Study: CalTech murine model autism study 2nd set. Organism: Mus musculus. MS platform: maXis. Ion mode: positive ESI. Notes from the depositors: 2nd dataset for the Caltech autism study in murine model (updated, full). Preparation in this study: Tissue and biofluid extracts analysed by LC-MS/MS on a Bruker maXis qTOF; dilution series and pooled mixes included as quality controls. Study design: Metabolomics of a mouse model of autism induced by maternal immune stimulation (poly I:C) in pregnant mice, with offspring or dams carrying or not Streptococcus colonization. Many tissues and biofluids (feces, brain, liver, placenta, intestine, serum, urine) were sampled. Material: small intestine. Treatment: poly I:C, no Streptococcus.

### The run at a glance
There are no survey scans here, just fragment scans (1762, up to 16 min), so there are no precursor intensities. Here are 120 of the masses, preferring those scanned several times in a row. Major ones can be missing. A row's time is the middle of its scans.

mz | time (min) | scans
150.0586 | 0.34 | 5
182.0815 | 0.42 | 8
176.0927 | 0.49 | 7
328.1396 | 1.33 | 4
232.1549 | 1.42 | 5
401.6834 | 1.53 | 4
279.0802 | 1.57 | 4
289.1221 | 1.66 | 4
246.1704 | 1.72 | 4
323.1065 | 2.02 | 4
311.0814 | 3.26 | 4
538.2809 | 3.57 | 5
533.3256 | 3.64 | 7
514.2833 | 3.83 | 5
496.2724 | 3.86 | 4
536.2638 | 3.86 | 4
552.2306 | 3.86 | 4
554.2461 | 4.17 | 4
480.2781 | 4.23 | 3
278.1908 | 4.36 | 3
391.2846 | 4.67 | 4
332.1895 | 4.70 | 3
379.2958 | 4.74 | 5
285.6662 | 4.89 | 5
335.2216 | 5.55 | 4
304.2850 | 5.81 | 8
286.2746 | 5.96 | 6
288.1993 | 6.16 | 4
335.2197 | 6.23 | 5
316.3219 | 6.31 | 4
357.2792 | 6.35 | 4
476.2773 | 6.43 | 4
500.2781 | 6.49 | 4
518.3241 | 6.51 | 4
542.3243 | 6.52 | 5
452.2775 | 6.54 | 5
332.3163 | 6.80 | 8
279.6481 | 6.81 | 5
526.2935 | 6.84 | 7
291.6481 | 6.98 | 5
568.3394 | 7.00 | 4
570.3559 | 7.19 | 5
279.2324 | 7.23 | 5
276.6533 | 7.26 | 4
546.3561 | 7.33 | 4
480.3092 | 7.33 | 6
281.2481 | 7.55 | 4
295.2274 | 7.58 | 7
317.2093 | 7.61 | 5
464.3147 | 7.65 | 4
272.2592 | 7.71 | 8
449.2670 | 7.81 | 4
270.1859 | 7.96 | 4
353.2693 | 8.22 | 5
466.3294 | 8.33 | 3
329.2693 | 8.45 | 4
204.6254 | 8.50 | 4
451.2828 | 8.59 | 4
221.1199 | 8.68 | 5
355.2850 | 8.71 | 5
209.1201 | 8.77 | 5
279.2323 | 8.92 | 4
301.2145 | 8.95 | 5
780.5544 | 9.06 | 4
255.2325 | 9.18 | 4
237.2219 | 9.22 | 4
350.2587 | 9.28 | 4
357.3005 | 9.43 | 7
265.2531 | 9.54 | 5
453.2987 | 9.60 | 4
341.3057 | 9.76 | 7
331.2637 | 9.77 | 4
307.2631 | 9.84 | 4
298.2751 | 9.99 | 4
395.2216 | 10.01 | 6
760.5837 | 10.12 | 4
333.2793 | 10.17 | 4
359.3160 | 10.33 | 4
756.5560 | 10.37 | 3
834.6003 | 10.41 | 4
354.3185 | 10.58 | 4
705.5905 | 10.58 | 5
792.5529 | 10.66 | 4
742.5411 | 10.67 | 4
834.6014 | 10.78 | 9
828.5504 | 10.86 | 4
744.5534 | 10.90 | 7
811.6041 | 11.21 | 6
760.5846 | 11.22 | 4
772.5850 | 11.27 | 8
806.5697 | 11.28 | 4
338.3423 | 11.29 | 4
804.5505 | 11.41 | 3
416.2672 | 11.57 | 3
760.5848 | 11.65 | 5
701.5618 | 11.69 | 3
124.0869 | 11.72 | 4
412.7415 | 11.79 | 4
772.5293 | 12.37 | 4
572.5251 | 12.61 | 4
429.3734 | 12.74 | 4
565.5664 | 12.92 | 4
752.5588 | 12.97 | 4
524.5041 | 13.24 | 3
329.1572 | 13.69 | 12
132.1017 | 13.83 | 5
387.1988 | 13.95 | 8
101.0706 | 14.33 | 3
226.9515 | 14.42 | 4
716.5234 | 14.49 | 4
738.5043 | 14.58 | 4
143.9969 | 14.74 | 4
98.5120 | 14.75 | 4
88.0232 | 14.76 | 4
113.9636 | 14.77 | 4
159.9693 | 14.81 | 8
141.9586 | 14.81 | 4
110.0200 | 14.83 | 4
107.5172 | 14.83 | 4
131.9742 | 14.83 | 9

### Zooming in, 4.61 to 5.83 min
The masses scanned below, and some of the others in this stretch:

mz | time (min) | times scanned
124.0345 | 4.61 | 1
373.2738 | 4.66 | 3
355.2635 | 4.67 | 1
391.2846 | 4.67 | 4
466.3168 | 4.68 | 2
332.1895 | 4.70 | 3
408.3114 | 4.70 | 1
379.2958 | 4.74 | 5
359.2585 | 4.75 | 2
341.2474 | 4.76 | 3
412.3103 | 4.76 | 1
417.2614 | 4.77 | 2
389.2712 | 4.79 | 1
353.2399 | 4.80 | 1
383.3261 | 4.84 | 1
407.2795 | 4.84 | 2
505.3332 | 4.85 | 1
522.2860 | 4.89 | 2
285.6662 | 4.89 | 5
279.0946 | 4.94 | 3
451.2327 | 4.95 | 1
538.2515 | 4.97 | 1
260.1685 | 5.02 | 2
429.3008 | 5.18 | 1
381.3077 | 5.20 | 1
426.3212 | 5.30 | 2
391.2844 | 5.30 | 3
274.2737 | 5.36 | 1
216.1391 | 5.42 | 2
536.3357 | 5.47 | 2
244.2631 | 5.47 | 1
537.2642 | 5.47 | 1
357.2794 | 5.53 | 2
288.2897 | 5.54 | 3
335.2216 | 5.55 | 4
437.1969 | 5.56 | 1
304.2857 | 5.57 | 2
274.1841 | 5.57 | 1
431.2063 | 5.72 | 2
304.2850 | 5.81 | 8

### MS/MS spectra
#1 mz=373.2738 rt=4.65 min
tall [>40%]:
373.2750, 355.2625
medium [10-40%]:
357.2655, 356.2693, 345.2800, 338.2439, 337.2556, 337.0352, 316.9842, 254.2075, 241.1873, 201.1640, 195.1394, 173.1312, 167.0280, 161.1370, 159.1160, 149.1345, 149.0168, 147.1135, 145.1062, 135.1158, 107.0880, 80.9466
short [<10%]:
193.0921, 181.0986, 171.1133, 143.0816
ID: Ion formula C24H37O3+; adduct and structure open.

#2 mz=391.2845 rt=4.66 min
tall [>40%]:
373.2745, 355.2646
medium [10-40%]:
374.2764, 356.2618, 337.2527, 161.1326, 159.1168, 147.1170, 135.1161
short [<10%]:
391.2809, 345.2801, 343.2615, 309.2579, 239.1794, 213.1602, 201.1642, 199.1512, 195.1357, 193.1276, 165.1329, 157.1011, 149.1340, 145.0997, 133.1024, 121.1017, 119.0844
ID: Ion formula C24H39O4+; adduct and structure open. Confidence 1.00.
Peaks: 121.1017 C9H13+; 135.1161 C10H15+; 147.1170 C11H15+; 157.1011 C12H13+; 159.1168 C12H15+; 161.1326 C12H17+; 201.1642 C15H21+ (loss of C9H18O4); 309.2579 C23H33+; 337.2527 C24H33O+ (loss of 3 H2O); 345.2801 C23H37O2+ (loss of CH2O2); 355.2646 C24H35O2+ (loss of 2 H2O); 373.2745 C24H37O3+ (loss of H2O); 391.2809 C24H39O4+ precursor

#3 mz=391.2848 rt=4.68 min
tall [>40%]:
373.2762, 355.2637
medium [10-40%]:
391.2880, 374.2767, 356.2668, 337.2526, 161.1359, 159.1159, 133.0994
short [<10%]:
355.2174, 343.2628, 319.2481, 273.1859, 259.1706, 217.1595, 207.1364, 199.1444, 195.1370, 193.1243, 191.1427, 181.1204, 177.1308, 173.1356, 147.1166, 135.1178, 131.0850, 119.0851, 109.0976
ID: Ion formula C24H39O4+; adduct and structure open. A better scan would help confirm this.

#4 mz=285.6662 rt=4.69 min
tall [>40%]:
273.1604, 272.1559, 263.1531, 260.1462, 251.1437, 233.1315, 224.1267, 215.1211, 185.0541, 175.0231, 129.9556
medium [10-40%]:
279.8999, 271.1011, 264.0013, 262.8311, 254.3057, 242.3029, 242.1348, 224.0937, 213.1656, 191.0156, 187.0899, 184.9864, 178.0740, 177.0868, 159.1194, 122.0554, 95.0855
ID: No formula scored well. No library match.

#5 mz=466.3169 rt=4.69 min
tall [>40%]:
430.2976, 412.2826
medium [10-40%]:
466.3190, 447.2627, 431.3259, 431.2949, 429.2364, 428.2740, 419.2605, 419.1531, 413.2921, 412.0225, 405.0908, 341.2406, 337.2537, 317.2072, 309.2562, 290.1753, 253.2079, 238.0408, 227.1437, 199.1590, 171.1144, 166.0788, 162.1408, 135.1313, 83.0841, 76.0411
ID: [M+H]+ of C26H43NO6; a weak lead is glycocholic acid, CC(CCC(=O)NCC(=O)O)C1CCC2C3C(O)CC4CC(O)CCC4(C)C3CC(O)C12C or something close to it.

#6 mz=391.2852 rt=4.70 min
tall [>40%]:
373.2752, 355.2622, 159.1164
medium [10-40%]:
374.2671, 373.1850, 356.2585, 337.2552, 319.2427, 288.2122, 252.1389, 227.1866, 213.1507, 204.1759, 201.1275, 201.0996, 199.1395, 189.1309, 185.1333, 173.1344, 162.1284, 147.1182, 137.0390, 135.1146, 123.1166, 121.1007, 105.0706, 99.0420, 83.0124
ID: Ion formula C24H39O4+; adduct and structure open. Confidence 0.99.
Peaks: 83.0124 C4H3O2+; 105.0706 C8H9+; 121.1007 C9H13+; 123.1166 C9H15+; 159.1164 C12H15+; 185.1333 C14H17+; 201.1275 C14H17O+ (loss of C10H22O3); 319.2427 C24H31+; 355.2622 C24H35O2+ (loss of 2 H2O); 373.2752 C24H37O3+ (loss of H2O)

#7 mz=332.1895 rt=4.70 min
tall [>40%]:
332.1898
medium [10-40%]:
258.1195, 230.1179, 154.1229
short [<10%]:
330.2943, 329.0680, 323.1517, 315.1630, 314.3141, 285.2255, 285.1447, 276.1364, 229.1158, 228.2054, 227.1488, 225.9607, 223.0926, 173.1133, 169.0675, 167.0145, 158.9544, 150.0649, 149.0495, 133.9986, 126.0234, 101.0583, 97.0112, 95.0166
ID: Neutral losses: NH3 to 315.1630. Low-mass fragments fit 154.1229 C9H16NO+. No formula scored well. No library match.

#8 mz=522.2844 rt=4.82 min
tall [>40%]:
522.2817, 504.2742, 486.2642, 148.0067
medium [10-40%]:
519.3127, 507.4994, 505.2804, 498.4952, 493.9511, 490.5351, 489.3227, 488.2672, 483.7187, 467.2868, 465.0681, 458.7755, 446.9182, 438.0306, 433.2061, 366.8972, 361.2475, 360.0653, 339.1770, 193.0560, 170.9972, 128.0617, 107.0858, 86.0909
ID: Neutral losses: H2O to 504.2742, 2 H2O to 486.2642. Low-mass fragments fit 107.0858 C8H11+. No formula scored well. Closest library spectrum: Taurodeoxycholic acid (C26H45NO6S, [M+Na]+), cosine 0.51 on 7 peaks; too weak to name it.

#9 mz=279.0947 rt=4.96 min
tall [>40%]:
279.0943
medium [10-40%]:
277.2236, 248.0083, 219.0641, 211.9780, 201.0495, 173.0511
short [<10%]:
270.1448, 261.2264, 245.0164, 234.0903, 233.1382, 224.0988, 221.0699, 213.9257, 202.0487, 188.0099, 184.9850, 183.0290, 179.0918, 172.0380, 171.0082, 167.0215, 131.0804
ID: Best ion formula, uncertain: C18H16OP+. A better scan would help confirm this.

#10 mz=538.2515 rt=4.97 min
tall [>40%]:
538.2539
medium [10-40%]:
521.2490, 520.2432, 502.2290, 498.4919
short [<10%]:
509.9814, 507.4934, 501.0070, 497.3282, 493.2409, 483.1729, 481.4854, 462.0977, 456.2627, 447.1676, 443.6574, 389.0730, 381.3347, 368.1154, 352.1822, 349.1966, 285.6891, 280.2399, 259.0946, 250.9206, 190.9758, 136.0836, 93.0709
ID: Neutral losses: 2 H2O to 502.2290. No formula scored well. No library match.

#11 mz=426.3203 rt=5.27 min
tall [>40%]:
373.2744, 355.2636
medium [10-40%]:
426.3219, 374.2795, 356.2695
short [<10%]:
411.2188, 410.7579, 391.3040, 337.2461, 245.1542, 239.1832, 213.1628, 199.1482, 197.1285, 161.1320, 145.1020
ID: [M+NH4]+ of C24H40O5: cholic acid, CC(CCC(=O)O)C1CCC2C3C(O)CC4CC(O)CCC4(C)C3CC(O)C12C, or an isomer much like it. Confidence 0.94. Likely class: Steroids and steroid derivatives.
Ranked candidates for C24H40O5 [M+NH4]+: 32% cholic acid, CC(CCC(=O)O)C1CCC2C3C(O)CC4CC(O)CCC4(C)C3CC(O)C12C; 10% Muricholic acid, CC(CCC(=O)O)C1CCC2C3C(O)C(O)C4CC(O)CCC4(C)C3CCC12C; 7% CC(CCC(=O)O)C1C(O)CC2C3C(O)CC4CCCCC4(C)C3CC(O)C21C; 5% CC(CCC(=O)O)C1CC(O)C2C3CCC4CC(O)CCC4(C)C3C(O)CC12C; 4% 1,3,12-Trihydroxycholan-24-oic acid, CC(CCC(=O)O)C1CCC2C3CCC4CC(O)CC(O)C4(C)C3CC(O)C12C; 42% something else
Peaks: 145.1020 C11H13+; 161.1320 C12H17+; 199.1482 C15H19+; 355.2636 C24H35O2+; 373.2744 C24H37O3+ (loss of 2 H2O + NH3); 426.3219 C24H44NO5+ precursor

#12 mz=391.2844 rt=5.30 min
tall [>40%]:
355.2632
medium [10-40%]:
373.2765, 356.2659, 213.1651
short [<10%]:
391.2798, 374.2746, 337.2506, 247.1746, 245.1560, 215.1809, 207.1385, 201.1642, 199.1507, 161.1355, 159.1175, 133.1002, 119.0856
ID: Appears at about the same time as scan 11, and together they fit one molecule, C24H40O5, as [M+NH4]+ there and [M+H-H2O]+ here. That would make the ion C24H39O4+.
Peaks: 119.0856 C9H11+; 159.1175 C12H15+; 201.1642 C15H21+ (loss of C9H18O4); 207.1385 C13H19O2+ (loss of C11H20O2); 355.2632 C24H35O2+ (loss of 2 H2O); 391.2798 C24H39O4+ precursor

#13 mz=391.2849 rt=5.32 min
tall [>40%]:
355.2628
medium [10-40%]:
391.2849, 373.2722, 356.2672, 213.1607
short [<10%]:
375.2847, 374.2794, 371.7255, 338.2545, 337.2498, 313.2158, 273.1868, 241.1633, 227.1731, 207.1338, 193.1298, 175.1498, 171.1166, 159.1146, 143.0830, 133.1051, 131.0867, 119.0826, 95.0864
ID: Appears at about the same time as scan 11, and the two masses fit one molecule, C24H40O5, as [M+NH4]+ there and [M+H-H2O]+ here. That would make the ion C24H39O4+.
Peaks: 95.0864 C7H11+; 171.1166 C13H15+; 313.2158 C21H29O2+; 355.2628 C24H35O2+ (loss of 2 H2O); 391.2849 C24H39O4+ precursor

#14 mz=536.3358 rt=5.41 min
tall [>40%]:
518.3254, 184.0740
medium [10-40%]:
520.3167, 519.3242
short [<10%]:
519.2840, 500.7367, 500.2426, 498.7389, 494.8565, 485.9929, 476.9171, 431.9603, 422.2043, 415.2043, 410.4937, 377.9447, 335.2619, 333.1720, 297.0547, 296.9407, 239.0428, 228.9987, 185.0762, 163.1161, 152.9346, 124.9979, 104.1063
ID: Tentatively the lipid PC 18:1 (C26H50NO8P, [M+H]+). Confidence 0.55.
Peaks: 104.1063 C5H14NO+; 184.0740 C5H15NO4P+; 518.3254 C26H49NO7P+ (loss of H2O)

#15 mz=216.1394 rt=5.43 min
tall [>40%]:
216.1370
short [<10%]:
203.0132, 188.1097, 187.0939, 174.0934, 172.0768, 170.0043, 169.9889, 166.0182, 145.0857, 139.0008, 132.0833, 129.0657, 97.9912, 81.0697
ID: Best ion formula, uncertain: C14H18NO+. A better scan would help confirm this.

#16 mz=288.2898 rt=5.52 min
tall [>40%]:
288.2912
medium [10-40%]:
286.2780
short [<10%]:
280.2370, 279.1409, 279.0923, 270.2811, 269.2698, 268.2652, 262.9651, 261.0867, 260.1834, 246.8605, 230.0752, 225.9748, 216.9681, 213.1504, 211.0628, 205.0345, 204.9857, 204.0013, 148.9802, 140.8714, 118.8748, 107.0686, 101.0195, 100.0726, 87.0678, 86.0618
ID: Ion formula C17H38NO2+; adduct and structure open. A better scan would help confirm this.

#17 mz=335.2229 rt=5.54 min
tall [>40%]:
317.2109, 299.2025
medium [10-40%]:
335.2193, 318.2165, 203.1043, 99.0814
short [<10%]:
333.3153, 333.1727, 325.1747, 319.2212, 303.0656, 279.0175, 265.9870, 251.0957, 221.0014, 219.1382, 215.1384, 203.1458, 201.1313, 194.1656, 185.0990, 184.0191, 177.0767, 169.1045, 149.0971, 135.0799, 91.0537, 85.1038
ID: Likely formula C20H30O4 ([M+H]+, ion C20H31O4+). Confidence 0.76.
Peaks: 91.0537 C7H7+; 99.0814 C6H11O+; 135.0799 C9H11O+; 149.0971 C10H13O+ (loss of C10H18O3); 219.1382 C14H19O2+ (loss of C6H12O2); 317.2109 C20H29O3+ (loss of H2O); 335.2193 C20H31O4+ precursor

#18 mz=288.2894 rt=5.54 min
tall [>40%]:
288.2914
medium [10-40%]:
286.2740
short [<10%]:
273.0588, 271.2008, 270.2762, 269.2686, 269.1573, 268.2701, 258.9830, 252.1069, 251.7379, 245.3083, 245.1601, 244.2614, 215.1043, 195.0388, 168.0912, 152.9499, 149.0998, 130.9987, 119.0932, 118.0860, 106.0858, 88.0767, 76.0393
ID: Best ion formula, uncertain: C17H38NO2+.

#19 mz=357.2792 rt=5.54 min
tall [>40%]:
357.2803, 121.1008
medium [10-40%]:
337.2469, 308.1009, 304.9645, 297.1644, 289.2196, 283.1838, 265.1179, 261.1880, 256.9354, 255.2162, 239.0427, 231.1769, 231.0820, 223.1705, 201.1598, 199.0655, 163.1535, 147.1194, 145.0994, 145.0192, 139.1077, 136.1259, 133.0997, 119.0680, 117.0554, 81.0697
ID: Best ion formula, uncertain: C24H37O2+.

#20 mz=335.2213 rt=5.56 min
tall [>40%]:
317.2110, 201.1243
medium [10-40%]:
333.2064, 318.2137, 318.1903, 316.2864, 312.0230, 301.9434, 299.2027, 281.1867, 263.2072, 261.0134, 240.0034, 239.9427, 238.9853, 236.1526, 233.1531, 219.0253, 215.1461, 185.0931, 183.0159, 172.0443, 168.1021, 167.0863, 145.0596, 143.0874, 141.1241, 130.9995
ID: Best ion formula, uncertain: C20H31O4+. Much of the strong signal is not assigned to this ion.

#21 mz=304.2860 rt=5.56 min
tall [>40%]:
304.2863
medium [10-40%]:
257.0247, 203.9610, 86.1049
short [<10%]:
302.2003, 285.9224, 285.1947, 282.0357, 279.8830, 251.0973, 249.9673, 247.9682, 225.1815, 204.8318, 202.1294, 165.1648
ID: Best ion formula, uncertain: C17H38NO3+. A better scan would help confirm this.

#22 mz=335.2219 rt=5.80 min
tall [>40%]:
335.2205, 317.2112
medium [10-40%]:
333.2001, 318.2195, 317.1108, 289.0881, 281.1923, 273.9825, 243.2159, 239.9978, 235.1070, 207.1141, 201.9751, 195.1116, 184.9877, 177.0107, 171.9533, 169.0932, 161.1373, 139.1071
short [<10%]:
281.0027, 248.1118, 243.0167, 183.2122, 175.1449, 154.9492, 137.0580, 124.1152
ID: Ion formula C20H31O4+; adduct and structure open.

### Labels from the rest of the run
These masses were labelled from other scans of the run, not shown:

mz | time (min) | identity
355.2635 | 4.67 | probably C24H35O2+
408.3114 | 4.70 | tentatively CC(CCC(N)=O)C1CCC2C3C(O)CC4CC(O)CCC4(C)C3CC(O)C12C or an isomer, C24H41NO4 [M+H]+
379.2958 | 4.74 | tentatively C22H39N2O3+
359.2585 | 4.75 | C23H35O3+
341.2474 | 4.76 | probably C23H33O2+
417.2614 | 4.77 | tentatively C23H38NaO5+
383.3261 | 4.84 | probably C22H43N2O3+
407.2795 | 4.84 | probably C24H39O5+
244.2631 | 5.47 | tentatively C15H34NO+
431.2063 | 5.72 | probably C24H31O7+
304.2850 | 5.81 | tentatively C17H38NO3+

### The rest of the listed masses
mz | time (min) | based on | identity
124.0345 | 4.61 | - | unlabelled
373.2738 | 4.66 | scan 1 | probably C24H37O3+
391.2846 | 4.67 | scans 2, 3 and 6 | C24H39O4+
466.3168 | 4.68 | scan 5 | tentatively glycocholic acid or an isomer, C26H43NO6 [M+H]+
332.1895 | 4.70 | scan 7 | unlabelled
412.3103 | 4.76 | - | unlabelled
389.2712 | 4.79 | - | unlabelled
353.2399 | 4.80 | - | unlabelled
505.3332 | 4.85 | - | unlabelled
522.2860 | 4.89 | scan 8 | unlabelled
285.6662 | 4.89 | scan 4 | unlabelled
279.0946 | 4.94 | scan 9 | tentatively C18H16OP+
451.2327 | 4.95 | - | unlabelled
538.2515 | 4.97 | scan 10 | unlabelled
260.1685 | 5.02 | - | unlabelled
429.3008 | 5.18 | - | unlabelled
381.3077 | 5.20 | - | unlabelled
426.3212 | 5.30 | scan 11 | cholic acid or an isomer, C24H40O5 [M+NH4]+
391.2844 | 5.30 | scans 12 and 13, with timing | probably [M+H-H2O]+ of the molecule that gives 426.3212 (cholic acid or an isomer)
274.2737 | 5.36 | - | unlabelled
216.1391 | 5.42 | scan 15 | tentatively C14H18NO+
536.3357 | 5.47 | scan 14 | tentatively PC 18:1, C26H50NO8P [M+H]+
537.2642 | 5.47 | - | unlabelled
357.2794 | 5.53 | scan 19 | tentatively C24H37O2+
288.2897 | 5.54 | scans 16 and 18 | probably C17H38NO2+
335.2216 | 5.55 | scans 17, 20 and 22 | probably C20H30O4 [M+H]+
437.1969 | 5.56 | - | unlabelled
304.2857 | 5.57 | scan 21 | tentatively C17H38NO3+
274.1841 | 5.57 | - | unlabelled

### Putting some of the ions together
- At 5.30 min, 2 masses probably come from one molecule, cholic acid or an isomer (C24H40O5): 426.3212 [M+NH4]+ and 391.2844 [M+H-H2O]+.